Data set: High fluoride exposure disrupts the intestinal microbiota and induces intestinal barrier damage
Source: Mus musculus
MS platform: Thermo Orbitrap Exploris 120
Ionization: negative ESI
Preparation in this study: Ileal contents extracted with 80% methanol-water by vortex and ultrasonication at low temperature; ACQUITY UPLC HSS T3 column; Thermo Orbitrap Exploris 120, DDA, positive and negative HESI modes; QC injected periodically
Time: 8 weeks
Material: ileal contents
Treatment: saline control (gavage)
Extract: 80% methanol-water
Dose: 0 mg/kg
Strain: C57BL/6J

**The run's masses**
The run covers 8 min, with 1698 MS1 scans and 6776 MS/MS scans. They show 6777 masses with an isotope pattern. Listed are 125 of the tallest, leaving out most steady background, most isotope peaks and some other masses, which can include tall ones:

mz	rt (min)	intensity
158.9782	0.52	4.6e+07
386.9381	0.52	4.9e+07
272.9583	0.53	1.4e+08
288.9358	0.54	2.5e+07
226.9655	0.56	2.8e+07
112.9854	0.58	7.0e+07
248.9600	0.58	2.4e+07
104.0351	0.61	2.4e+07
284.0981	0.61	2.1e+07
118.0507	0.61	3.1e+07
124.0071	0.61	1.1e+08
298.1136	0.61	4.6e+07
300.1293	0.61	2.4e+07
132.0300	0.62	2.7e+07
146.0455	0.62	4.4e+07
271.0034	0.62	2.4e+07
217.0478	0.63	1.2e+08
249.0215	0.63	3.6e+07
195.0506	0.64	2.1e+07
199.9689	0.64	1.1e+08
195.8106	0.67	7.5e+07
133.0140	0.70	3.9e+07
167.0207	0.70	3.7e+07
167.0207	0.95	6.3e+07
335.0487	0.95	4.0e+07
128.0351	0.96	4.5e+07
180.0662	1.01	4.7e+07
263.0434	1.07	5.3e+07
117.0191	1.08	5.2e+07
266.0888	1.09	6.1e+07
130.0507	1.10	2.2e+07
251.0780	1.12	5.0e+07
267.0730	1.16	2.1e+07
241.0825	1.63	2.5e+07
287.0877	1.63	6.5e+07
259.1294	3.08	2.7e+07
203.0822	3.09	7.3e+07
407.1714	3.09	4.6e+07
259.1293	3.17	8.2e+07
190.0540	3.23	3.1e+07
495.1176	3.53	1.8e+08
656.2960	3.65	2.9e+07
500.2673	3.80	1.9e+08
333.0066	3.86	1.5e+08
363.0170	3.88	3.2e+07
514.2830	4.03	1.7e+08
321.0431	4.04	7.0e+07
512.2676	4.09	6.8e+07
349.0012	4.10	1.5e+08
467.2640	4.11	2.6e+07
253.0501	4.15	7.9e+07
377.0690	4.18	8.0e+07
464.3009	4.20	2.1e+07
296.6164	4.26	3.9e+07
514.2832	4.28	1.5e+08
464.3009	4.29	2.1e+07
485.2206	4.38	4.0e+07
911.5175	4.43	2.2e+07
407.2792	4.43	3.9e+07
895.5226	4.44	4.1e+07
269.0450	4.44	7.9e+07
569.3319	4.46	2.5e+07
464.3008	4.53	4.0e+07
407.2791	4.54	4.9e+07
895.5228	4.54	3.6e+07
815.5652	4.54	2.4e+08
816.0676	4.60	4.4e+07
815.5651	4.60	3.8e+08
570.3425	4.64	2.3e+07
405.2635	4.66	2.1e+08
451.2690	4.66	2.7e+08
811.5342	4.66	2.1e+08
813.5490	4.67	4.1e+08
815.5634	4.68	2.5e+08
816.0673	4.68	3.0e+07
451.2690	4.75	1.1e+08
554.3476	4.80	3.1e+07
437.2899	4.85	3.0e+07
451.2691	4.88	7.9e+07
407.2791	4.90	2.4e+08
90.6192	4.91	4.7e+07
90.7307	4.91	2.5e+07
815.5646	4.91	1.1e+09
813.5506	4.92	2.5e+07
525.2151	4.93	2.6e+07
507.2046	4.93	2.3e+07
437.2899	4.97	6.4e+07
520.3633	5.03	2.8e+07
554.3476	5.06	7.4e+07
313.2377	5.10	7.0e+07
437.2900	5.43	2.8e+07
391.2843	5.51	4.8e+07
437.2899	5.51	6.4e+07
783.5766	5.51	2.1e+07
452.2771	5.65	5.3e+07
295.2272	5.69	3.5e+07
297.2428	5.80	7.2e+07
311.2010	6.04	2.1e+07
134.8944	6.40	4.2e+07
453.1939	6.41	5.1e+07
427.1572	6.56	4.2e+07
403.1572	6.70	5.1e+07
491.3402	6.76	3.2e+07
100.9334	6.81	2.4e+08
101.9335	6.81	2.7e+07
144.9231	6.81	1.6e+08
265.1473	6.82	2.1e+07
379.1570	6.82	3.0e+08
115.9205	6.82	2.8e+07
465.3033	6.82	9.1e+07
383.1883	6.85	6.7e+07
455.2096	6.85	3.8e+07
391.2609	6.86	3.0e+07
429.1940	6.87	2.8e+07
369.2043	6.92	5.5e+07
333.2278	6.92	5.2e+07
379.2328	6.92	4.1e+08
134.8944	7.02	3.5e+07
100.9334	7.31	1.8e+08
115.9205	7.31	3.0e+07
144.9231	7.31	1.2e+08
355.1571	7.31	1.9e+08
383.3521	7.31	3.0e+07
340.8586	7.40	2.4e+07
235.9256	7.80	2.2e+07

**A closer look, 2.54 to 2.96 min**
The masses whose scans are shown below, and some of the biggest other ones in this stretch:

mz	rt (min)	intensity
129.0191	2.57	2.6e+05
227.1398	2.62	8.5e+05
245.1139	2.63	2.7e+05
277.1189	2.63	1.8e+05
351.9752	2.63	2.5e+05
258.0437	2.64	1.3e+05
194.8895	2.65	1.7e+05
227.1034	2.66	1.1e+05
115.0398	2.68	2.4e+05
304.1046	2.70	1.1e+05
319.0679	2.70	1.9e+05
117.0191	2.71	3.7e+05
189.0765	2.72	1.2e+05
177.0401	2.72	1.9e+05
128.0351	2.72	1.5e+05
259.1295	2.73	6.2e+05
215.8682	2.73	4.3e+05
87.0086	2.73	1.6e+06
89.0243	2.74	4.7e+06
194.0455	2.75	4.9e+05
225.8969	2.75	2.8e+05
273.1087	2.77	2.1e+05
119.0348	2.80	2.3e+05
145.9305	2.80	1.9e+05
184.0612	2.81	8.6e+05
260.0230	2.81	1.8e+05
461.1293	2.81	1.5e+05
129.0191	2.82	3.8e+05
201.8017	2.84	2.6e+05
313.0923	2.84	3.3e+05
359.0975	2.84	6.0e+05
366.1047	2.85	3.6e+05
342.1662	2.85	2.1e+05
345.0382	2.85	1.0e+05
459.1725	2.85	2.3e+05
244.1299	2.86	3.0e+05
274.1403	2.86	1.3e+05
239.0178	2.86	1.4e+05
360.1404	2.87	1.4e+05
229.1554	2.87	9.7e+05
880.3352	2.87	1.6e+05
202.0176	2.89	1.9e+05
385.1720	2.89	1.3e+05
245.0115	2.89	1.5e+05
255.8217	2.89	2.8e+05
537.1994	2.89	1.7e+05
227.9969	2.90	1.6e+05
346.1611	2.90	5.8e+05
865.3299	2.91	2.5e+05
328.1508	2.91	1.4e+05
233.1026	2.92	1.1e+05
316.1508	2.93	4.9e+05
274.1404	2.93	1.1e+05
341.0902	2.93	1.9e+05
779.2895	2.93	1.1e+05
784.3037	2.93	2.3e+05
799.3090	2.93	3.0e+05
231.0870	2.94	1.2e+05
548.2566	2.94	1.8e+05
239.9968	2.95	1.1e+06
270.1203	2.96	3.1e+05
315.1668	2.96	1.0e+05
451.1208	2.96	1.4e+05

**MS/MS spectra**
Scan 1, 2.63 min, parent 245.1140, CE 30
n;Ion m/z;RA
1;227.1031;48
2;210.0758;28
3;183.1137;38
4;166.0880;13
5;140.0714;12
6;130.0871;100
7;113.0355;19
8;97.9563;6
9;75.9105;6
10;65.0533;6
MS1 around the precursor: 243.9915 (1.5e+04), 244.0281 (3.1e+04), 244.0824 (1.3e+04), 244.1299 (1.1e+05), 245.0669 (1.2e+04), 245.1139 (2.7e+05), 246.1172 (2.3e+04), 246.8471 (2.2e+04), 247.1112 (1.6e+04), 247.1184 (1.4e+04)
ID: Likely formula C10H18N2O5 ([M-H]-, ion C10H17N2O5-). Likely class: Carboxylic acids and derivatives.
Peaks:
- 227.1031 = C10H15N2O4- loss of H2O
- 210.0758 = C10H12NO4- loss of H2O + NH3
- 183.1137 = C9H15N2O2- loss of CH2O3
- 140.0714 = C7H10NO2-
- 130.0871 = C6H12NO2-
- 113.0355 = C4H5N2O2-
Structure candidates for C10H18N2O5 [M-H]-, most likely first:
- aspartylleucine, CC(C)CC(NC(=O)C(N)CC(=O)O)C(=O)O, p=16%
- Asp-Ile, CCC(C)C(NC(=O)C(N)CC(=O)O)C(=O)O, p=14%
- something else, p=70%

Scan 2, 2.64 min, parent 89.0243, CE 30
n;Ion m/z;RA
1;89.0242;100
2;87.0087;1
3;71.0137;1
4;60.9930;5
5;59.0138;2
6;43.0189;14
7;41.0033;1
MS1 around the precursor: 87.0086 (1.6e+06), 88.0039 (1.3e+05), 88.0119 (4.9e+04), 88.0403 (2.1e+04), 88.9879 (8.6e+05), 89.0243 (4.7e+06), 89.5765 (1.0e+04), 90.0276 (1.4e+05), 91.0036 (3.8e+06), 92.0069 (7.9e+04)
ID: The ion is C3H5O3-. May be an in-source fragment.
Peaks:
- 89.0242 = C3H5O3- precursor
- 71.0137 = C3H3O2- loss of H2O
- 60.9930 = CHO3- loss of C2H4
- 59.0138 = C2H3O2- loss of CH2O
- 43.0189 = C2H3O- loss of CH2O2
- 41.0033 = C2HO- loss of CH4O2

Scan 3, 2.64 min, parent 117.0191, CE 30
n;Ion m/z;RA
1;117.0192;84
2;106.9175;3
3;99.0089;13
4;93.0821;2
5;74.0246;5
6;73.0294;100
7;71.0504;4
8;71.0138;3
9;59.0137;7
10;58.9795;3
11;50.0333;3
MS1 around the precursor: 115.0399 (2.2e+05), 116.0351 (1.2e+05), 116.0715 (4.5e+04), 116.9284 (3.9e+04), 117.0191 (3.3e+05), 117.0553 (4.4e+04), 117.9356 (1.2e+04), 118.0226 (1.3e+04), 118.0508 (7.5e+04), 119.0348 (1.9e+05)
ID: The ion is C4H5O4-.
Peaks:
- 117.0192 = C4H5O4- precursor
- 99.0089 = C4H3O3- loss of H2O
- 73.0294 = C3H5O2- loss of CO2
- 59.0137 = C2H3O2- loss of C2H2O2

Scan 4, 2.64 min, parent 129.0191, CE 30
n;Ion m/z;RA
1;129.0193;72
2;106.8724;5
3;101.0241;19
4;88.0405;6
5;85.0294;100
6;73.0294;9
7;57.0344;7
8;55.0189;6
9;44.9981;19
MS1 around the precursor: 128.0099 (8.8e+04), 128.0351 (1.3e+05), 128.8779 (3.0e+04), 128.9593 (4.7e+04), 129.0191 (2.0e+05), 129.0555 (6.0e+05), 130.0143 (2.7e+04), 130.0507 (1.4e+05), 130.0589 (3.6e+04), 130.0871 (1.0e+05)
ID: The ion is C5H5O4-. May be an in-source fragment.
Peaks:
- 129.0193 = C5H5O4- precursor
- 101.0241 = C4H5O3- loss of CO
- 85.0294 = C4H5O2- loss of CO2
- 73.0294 = C3H5O2- loss of C2O2
- 57.0344 = C3H5O- loss of C2O3
- 55.0189 = C3H3O- loss of C2H2O3
- 44.9981 = CHO2- loss of C4H4O2

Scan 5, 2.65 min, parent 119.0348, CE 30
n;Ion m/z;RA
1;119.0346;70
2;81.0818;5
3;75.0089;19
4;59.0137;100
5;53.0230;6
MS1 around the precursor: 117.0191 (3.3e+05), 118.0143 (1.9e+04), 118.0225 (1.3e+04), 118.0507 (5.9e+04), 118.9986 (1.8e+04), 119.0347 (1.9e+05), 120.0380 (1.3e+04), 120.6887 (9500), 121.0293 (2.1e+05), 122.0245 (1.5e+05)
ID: The ion is C4H7O4-.
Peaks:
- 119.0346 = C4H7O4- precursor
- 75.0089 = C2H3O3- loss of C2H4O
- 59.0137 = C2H3O2- loss of C2H4O2

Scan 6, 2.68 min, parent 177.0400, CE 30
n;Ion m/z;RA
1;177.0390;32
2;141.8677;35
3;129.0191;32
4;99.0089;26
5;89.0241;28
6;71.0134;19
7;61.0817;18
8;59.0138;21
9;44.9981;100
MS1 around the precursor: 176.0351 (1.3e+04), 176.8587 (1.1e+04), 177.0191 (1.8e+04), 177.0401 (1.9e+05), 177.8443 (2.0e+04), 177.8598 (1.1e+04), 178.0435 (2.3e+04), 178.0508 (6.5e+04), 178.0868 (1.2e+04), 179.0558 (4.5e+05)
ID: The ion is C6H9O6-.
Peaks:
- 177.0390 = C6H9O6- precursor
- 129.0191 = C5H5O4- loss of CH4O2
- 99.0089 = C4H3O3- loss of C2H6O3
- 89.0241 = C3H5O3- loss of C3H4O3
- 71.0134 = C3H3O2-
- 59.0138 = C2H3O2-
- 44.9981 = CHO2-

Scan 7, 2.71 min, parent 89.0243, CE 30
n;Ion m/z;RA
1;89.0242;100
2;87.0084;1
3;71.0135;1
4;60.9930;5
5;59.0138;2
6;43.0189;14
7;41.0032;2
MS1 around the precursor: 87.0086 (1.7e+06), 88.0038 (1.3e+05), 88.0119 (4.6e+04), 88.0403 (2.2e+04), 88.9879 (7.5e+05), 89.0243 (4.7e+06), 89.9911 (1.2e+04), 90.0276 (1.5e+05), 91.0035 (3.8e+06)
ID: The ion is C3H5O3-. May be an in-source fragment.
Peaks:
- 89.0242 = C3H5O3- precursor
- 71.0135 = C3H3O2- loss of H2O
- 60.9930 = CHO3- loss of C2H4
- 59.0138 = C2H3O2- loss of CH2O
- 43.0189 = C2H3O- loss of CH2O2
- 41.0032 = C2HO- loss of CH4O2

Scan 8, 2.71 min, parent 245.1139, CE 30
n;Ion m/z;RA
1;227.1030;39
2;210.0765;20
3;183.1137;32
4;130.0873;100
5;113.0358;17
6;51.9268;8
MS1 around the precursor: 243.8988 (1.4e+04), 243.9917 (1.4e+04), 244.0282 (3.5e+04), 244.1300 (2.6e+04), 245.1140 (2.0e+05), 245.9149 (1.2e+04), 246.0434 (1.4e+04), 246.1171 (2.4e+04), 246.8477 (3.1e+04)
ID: Likely formula C10H18N2O5 ([M-H]-, ion C10H17N2O5-). Likely class: Carboxylic acids and derivatives.
Peaks:
- 227.1030 = C10H15N2O4- loss of H2O
- 210.0765 = C10H12NO4- loss of H2O + NH3
- 183.1137 = C9H15N2O2- loss of CH2O3
- 130.0873 = C6H12NO2-
- 113.0358 = C4H5N2O2-
Structure candidates for C10H18N2O5 [M-H]-, most likely first:
- aspartylleucine, CC(C)CC(NC(=O)C(N)CC(=O)O)C(=O)O, p=16%
- Asp-Ile, CCC(C)C(NC(=O)C(N)CC(=O)O)C(=O)O, p=14%
- something else, p=70%

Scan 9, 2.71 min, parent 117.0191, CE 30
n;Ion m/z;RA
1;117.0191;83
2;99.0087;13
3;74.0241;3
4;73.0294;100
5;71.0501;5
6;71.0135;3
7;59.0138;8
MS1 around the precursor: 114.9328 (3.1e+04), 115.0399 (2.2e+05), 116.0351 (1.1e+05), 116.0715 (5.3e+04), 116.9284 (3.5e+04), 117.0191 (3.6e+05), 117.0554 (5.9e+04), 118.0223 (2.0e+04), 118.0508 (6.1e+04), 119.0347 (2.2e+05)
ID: The ion is C4H5O4-.
Peaks:
- 117.0191 = C4H5O4- precursor
- 99.0087 = C4H3O3- loss of H2O
- 73.0294 = C3H5O2- loss of CO2
- 59.0138 = C2H3O2- loss of C2H2O2

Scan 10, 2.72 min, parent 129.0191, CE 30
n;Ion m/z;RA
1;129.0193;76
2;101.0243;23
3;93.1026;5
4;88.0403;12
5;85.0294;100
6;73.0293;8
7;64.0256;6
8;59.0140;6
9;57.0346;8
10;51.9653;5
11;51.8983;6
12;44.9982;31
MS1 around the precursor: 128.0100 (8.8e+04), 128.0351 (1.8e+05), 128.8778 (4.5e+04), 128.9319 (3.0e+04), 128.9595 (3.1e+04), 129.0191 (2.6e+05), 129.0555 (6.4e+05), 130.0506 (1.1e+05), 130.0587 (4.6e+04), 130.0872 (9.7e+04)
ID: The ion is C5H5O4-. May be an in-source fragment.
Peaks:
- 129.0193 = C5H5O4- precursor
- 101.0243 = C4H5O3- loss of CO
- 85.0294 = C4H5O2- loss of CO2
- 73.0293 = C3H5O2- loss of C2O2
- 59.0140 = C2H3O2- loss of C3H2O2
- 57.0346 = C3H5O- loss of C2O3
- 44.9982 = CHO2- loss of C4H4O2

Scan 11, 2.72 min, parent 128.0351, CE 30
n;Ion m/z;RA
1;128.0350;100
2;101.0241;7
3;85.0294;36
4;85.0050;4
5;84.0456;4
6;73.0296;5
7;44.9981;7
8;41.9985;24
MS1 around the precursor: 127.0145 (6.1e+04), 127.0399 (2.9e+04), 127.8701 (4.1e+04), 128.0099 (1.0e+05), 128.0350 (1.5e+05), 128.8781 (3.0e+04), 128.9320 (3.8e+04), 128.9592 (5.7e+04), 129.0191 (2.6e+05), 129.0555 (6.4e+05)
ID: The ion is C5H6NO3-.
Peaks:
- 128.0350 = C5H6NO3- precursor
- 101.0241 = C4H5O3- loss of HCN
- 85.0294 = C4H5O2- loss of HNCO
- 84.0456 = C4H6NO- loss of CO2
- 73.0296 = C3H5O2- loss of C2HNO
- 44.9981 = CHO2- loss of C4H5NO
- 41.9985 = CNO- loss of C4H6O2

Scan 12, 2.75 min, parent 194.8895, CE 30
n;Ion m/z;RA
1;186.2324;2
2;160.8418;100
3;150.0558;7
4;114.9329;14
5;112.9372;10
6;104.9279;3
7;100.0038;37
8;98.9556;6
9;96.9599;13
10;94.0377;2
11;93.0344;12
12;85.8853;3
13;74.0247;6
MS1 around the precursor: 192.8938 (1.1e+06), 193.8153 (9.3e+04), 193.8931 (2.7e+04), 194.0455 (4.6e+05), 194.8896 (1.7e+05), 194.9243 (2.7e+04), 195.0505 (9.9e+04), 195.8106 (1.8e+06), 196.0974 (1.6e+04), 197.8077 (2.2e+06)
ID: Likely inorganic or metal-containing ion.

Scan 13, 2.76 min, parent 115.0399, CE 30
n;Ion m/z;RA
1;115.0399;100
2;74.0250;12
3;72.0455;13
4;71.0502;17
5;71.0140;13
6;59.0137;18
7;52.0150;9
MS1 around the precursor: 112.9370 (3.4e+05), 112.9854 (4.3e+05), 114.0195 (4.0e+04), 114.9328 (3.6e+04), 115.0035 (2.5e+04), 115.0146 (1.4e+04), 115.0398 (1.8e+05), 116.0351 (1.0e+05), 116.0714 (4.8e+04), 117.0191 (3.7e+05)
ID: Likely formula C5H8O3 ([M-H]-, ion C5H7O3-).
Peaks:
- 115.0399 = C5H7O3- precursor
- 71.0502 = C4H7O- loss of CO2
- 71.0140 = C3H3O2- loss of C2H4O
- 59.0137 = C2H3O2- loss of C3H4O
Structure candidates for C5H8O3 [M-H]-, most likely first:
- 5-oxopentanoate, O=CCCCC(=O)O, p=34%
- something else, p=66%

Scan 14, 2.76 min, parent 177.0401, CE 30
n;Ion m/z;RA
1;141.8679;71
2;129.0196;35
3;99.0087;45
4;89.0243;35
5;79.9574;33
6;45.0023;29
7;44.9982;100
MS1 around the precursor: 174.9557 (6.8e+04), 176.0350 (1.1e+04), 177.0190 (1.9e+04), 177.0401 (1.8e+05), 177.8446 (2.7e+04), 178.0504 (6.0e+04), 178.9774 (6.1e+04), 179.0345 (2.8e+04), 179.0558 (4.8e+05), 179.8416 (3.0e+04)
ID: The ion is C6H9O6-.
Peaks:
- 129.0196 = C5H5O4- loss of CH4O2
- 99.0087 = C4H3O3- loss of C2H6O3
- 89.0243 = C3H5O3- loss of C3H4O3
- 44.9982 = CHO2-

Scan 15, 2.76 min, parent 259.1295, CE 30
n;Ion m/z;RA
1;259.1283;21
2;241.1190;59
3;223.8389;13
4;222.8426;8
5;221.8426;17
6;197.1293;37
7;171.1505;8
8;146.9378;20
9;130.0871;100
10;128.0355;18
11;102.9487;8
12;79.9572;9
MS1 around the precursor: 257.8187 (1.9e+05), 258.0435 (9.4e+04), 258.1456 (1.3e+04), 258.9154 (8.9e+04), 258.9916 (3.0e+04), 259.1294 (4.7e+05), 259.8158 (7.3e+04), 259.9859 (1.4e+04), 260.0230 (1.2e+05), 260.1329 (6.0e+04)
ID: Likely formula C11H20N2O5 ([M-H]-, ion C11H19N2O5-). Likely class: Carboxylic acids and derivatives.
Peaks:
- 259.1283 = C11H19N2O5- precursor
- 241.1190 = C11H17N2O4- loss of H2O
- 197.1293 = C10H17N2O2- loss of CH2O3
- 171.1505 = C9H19N2O- loss of C2O4
- 130.0871 = C6H12NO2-
- 128.0355 = C5H6NO3-
Structure candidates for C11H20N2O5 [M-H]-, most likely first:
- Glu-Leu, CC(C)CC(NC(=O)C(N)CCC(=O)O)C(=O)O, p=22%
- glutamylisoleucine, CCC(C)C(NC(=O)C(N)CCC(=O)O)C(=O)O, p=11%
- something else, p=67%

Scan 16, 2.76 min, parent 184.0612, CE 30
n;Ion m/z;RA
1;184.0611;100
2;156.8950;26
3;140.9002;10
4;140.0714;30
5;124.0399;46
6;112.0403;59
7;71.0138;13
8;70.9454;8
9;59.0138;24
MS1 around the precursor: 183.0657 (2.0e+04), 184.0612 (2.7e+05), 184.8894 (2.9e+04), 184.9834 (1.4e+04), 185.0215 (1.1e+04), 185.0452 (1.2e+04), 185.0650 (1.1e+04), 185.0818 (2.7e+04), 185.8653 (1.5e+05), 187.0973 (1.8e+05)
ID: The ion is C8H10NO4-.
Peaks:
- 184.0611 = C8H10NO4- precursor
- 140.0714 = C7H10NO2- loss of CO2
- 124.0399 = C6H6NO2- loss of C2H4O2
- 112.0403 = C5H6NO2- loss of C3H4O2
- 71.0138 = C3H3O2-
- 59.0138 = C2H3O2-

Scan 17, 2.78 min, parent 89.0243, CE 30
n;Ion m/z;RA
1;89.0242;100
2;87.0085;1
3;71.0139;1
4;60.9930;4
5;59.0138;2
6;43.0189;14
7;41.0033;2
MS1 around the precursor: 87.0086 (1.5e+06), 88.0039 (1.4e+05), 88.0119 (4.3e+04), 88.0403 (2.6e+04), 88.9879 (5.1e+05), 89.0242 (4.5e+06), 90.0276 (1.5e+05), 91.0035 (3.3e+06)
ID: The ion is C3H5O3-. May be an in-source fragment.
Peaks:
- 89.0242 = C3H5O3- precursor
- 71.0139 = C3H3O2- loss of H2O
- 60.9930 = CHO3- loss of C2H4
- 59.0138 = C2H3O2- loss of CH2O
- 43.0189 = C2H3O- loss of CH2O2
- 41.0033 = C2HO- loss of CH4O2

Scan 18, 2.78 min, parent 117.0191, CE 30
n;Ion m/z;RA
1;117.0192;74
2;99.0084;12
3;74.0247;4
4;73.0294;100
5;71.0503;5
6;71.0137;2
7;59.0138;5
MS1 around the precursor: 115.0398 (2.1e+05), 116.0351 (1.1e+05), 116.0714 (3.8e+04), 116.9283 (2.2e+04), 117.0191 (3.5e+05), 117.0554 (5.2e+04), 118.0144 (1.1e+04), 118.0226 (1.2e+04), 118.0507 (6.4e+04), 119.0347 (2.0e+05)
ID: The ion is C4H5O4-.
Peaks:
- 117.0192 = C4H5O4- precursor
- 99.0084 = C4H3O3- loss of H2O
- 73.0294 = C3H5O2- loss of CO2
- 59.0138 = C2H3O2- loss of C2H2O2

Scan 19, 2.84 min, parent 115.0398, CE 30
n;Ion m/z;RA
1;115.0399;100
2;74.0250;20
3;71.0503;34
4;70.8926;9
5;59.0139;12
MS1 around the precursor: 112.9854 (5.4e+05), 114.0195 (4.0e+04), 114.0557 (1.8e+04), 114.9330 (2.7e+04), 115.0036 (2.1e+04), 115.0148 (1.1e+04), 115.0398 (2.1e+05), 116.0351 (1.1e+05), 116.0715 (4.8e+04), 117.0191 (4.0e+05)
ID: Likely formula C5H8O3 ([M-H]-, ion C5H7O3-).
Peaks:
- 115.0399 = C5H7O3- precursor
- 71.0503 = C4H7O- loss of CO2
- 59.0139 = C2H3O2- loss of C3H4O
Structure candidates for C5H8O3 [M-H]-, most likely first:
- 5-oxopentanoate, O=CCCCC(=O)O, p=21%
- 3-hydroxypent-3-enoic acid, CC=C(O)CC(=O)O, p=9%
- 4-hydroxypent-2-enoic acid, CC(O)C=CC(=O)O, p=3%
- something else, p=67%

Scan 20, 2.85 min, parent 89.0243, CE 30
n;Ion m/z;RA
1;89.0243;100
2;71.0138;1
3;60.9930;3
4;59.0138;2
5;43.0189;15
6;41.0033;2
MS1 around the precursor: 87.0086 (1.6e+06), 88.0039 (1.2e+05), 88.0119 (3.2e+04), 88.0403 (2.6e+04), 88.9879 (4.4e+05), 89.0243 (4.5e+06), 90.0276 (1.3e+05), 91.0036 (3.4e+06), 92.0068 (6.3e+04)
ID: The ion is C3H5O3-.
Peaks:
- 89.0243 = C3H5O3- precursor
- 71.0138 = C3H3O2- loss of H2O
- 60.9930 = CHO3- loss of C2H4
- 59.0138 = C2H3O2- loss of CH2O
- 43.0189 = C2H3O- loss of CH2O2
- 41.0033 = C2HO- loss of CH4O2

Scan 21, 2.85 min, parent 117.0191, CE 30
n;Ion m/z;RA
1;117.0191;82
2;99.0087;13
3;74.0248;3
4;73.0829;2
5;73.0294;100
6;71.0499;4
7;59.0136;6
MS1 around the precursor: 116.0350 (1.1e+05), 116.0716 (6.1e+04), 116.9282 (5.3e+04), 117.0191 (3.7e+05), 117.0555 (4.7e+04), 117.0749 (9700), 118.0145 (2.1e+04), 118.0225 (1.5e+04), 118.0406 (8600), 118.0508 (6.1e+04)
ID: The ion is C4H5O4-.
Peaks:
- 117.0191 = C4H5O4- precursor
- 99.0087 = C4H3O3- loss of H2O
- 73.0294 = C3H5O2- loss of CO2
- 59.0136 = C2H3O2- loss of C2H2O2

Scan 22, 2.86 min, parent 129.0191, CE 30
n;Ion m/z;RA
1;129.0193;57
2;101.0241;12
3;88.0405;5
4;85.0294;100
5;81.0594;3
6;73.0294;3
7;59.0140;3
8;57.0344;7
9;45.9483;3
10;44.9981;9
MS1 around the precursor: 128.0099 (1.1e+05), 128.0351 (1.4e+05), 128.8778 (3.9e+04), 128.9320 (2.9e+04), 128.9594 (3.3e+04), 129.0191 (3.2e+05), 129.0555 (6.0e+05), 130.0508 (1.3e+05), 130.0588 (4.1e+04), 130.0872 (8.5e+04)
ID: Likely formula C5H6O4 ([M-H]-, ion C5H5O4-).
Peaks:
- 129.0193 = C5H5O4- precursor
- 101.0241 = C4H5O3- loss of CO
- 85.0294 = C4H5O2- loss of CO2
- 57.0344 = C3H5O- loss of C2O3
- 44.9981 = CHO2- loss of C4H4O2
Structure candidates for C5H6O4 [M-H]-, most likely first:
- Citraconic acid, CC(=CC(=O)O)C(=O)O, p=34%
- 2-methyl-3,4-dioxobutanoic acid, CC(C(=O)O)C(=O)C=O, p=7%
- O=C1CCC(C(=O)O)O1, p=4%
- 2,5-dioxopentanoic acid, O=CCCC(=O)C(=O)O, p=4%
- something else, p=51%

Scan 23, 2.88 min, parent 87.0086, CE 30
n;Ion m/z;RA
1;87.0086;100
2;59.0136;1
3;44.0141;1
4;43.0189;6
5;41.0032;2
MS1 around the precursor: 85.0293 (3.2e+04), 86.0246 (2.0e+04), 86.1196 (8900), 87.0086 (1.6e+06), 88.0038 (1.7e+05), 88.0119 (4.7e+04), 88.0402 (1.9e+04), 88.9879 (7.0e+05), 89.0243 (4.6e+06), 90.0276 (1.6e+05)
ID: The ion is C3H3O3-. May be an in-source fragment.
Peaks:
- 87.0086 = C3H3O3- precursor
- 59.0136 = C2H3O2- loss of CO
- 43.0189 = C2H3O- loss of CO2
- 41.0032 = C2HO- loss of CH2O2

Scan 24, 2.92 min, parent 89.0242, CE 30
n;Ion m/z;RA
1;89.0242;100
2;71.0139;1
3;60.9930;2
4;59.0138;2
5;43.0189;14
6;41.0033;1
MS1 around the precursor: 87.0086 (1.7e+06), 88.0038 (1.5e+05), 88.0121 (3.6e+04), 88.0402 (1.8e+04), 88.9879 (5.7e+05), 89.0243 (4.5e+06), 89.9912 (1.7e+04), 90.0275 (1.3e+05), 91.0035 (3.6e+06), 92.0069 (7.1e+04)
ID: The ion is C3H5O3-.
Peaks:
- 89.0242 = C3H5O3- precursor
- 71.0139 = C3H3O2- loss of H2O
- 60.9930 = CHO3- loss of C2H4
- 59.0138 = C2H3O2- loss of CH2O
- 43.0189 = C2H3O- loss of CH2O2
- 41.0033 = C2HO- loss of CH4O2

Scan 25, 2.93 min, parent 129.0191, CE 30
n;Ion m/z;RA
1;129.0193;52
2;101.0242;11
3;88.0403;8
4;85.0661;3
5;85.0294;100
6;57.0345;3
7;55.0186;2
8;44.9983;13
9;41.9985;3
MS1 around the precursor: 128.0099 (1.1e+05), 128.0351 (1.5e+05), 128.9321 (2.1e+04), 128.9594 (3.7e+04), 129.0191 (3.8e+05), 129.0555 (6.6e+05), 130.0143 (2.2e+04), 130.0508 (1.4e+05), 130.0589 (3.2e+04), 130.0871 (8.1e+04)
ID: Likely formula C5H6O4 ([M-H]-, ion C5H5O4-).
Peaks:
- 129.0193 = C5H5O4- precursor
- 101.0242 = C4H5O3- loss of CO
- 85.0294 = C4H5O2- loss of CO2
- 44.9983 = CHO2- loss of C4H4O2
Structure candidates for C5H6O4 [M-H]-, most likely first:
- Citraconic acid, CC(=CC(=O)O)C(=O)O, p=34%
- 2-methyl-3,4-dioxobutanoic acid, CC(C(=O)O)C(=O)C=O, p=7%
- O=C1CCC(C(=O)O)O1, p=4%
- 2,5-dioxopentanoic acid, O=CCCC(=O)C(=O)O, p=4%
- something else, p=51%

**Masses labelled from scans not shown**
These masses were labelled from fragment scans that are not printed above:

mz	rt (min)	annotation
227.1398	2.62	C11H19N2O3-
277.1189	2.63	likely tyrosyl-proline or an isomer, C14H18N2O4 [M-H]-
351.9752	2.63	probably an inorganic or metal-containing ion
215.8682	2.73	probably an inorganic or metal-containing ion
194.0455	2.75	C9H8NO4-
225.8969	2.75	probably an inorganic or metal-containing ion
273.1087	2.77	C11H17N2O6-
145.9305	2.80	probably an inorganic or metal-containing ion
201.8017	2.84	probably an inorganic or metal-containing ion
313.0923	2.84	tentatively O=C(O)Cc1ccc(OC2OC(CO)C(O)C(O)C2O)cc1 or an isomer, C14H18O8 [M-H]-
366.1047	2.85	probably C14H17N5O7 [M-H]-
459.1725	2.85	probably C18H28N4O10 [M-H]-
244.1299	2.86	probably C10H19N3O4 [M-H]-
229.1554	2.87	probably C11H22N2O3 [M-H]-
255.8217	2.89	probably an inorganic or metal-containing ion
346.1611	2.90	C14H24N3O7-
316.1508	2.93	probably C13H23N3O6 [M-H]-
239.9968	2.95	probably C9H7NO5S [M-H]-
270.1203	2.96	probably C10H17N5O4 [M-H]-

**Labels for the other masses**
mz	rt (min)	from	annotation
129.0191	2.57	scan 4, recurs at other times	C5H5O4- (perhaps background, or a peak's tail)
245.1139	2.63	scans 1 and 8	probably C10H18N2O5 [M-H]-
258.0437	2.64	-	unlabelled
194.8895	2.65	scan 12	probably an inorganic or metal-containing ion
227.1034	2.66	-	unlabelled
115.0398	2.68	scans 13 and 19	probably C5H8O3 [M-H]-
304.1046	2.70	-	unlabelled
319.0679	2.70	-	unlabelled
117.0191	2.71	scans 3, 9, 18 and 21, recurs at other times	C4H5O4- (perhaps background, or a peak's tail)
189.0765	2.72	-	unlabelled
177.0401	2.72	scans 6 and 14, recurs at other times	C6H9O6- (perhaps background, or a peak's tail)
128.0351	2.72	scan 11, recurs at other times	C5H6NO3- (perhaps background, or a peak's tail)
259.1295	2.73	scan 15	probably C11H20N2O5 [M-H]-
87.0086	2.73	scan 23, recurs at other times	C3H3O3- (perhaps background, or a peak's tail)
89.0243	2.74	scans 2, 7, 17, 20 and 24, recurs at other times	C3H5O3- (perhaps background, or a peak's tail)
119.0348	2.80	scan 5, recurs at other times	C4H7O4- (perhaps background, or a peak's tail)
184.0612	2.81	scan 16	C8H10NO4-
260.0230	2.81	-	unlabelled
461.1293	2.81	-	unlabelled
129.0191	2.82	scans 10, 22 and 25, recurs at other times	probably C5H6O4 [M-H]- (perhaps background, or a peak's tail)
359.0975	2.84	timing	probably [M+HCOO]- of the molecule that gives 313.0923 (tentatively O=C(O)Cc1ccc(OC2OC(CO)C(O)C(O)C2O)cc1 or an isomer)
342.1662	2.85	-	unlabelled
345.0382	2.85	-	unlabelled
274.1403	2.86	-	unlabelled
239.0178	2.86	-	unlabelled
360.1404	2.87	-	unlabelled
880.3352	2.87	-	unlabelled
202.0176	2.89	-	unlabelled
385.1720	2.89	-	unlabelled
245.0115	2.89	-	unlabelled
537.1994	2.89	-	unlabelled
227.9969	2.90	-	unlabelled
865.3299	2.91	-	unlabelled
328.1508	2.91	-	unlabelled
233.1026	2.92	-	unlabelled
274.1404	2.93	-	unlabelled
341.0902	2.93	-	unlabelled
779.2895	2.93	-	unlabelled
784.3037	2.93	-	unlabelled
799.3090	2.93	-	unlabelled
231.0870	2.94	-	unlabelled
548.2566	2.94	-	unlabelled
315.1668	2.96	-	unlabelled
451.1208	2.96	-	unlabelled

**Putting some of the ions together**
- At 2.84 min, 2 masses probably come from one molecule, tentatively O=C(O)Cc1ccc(OC2OC(CO)C(O)C(O)C2O)cc1 or an isomer (C14H18O8): 313.0923 [M-H]- and 359.0975 [M+HCOO]-.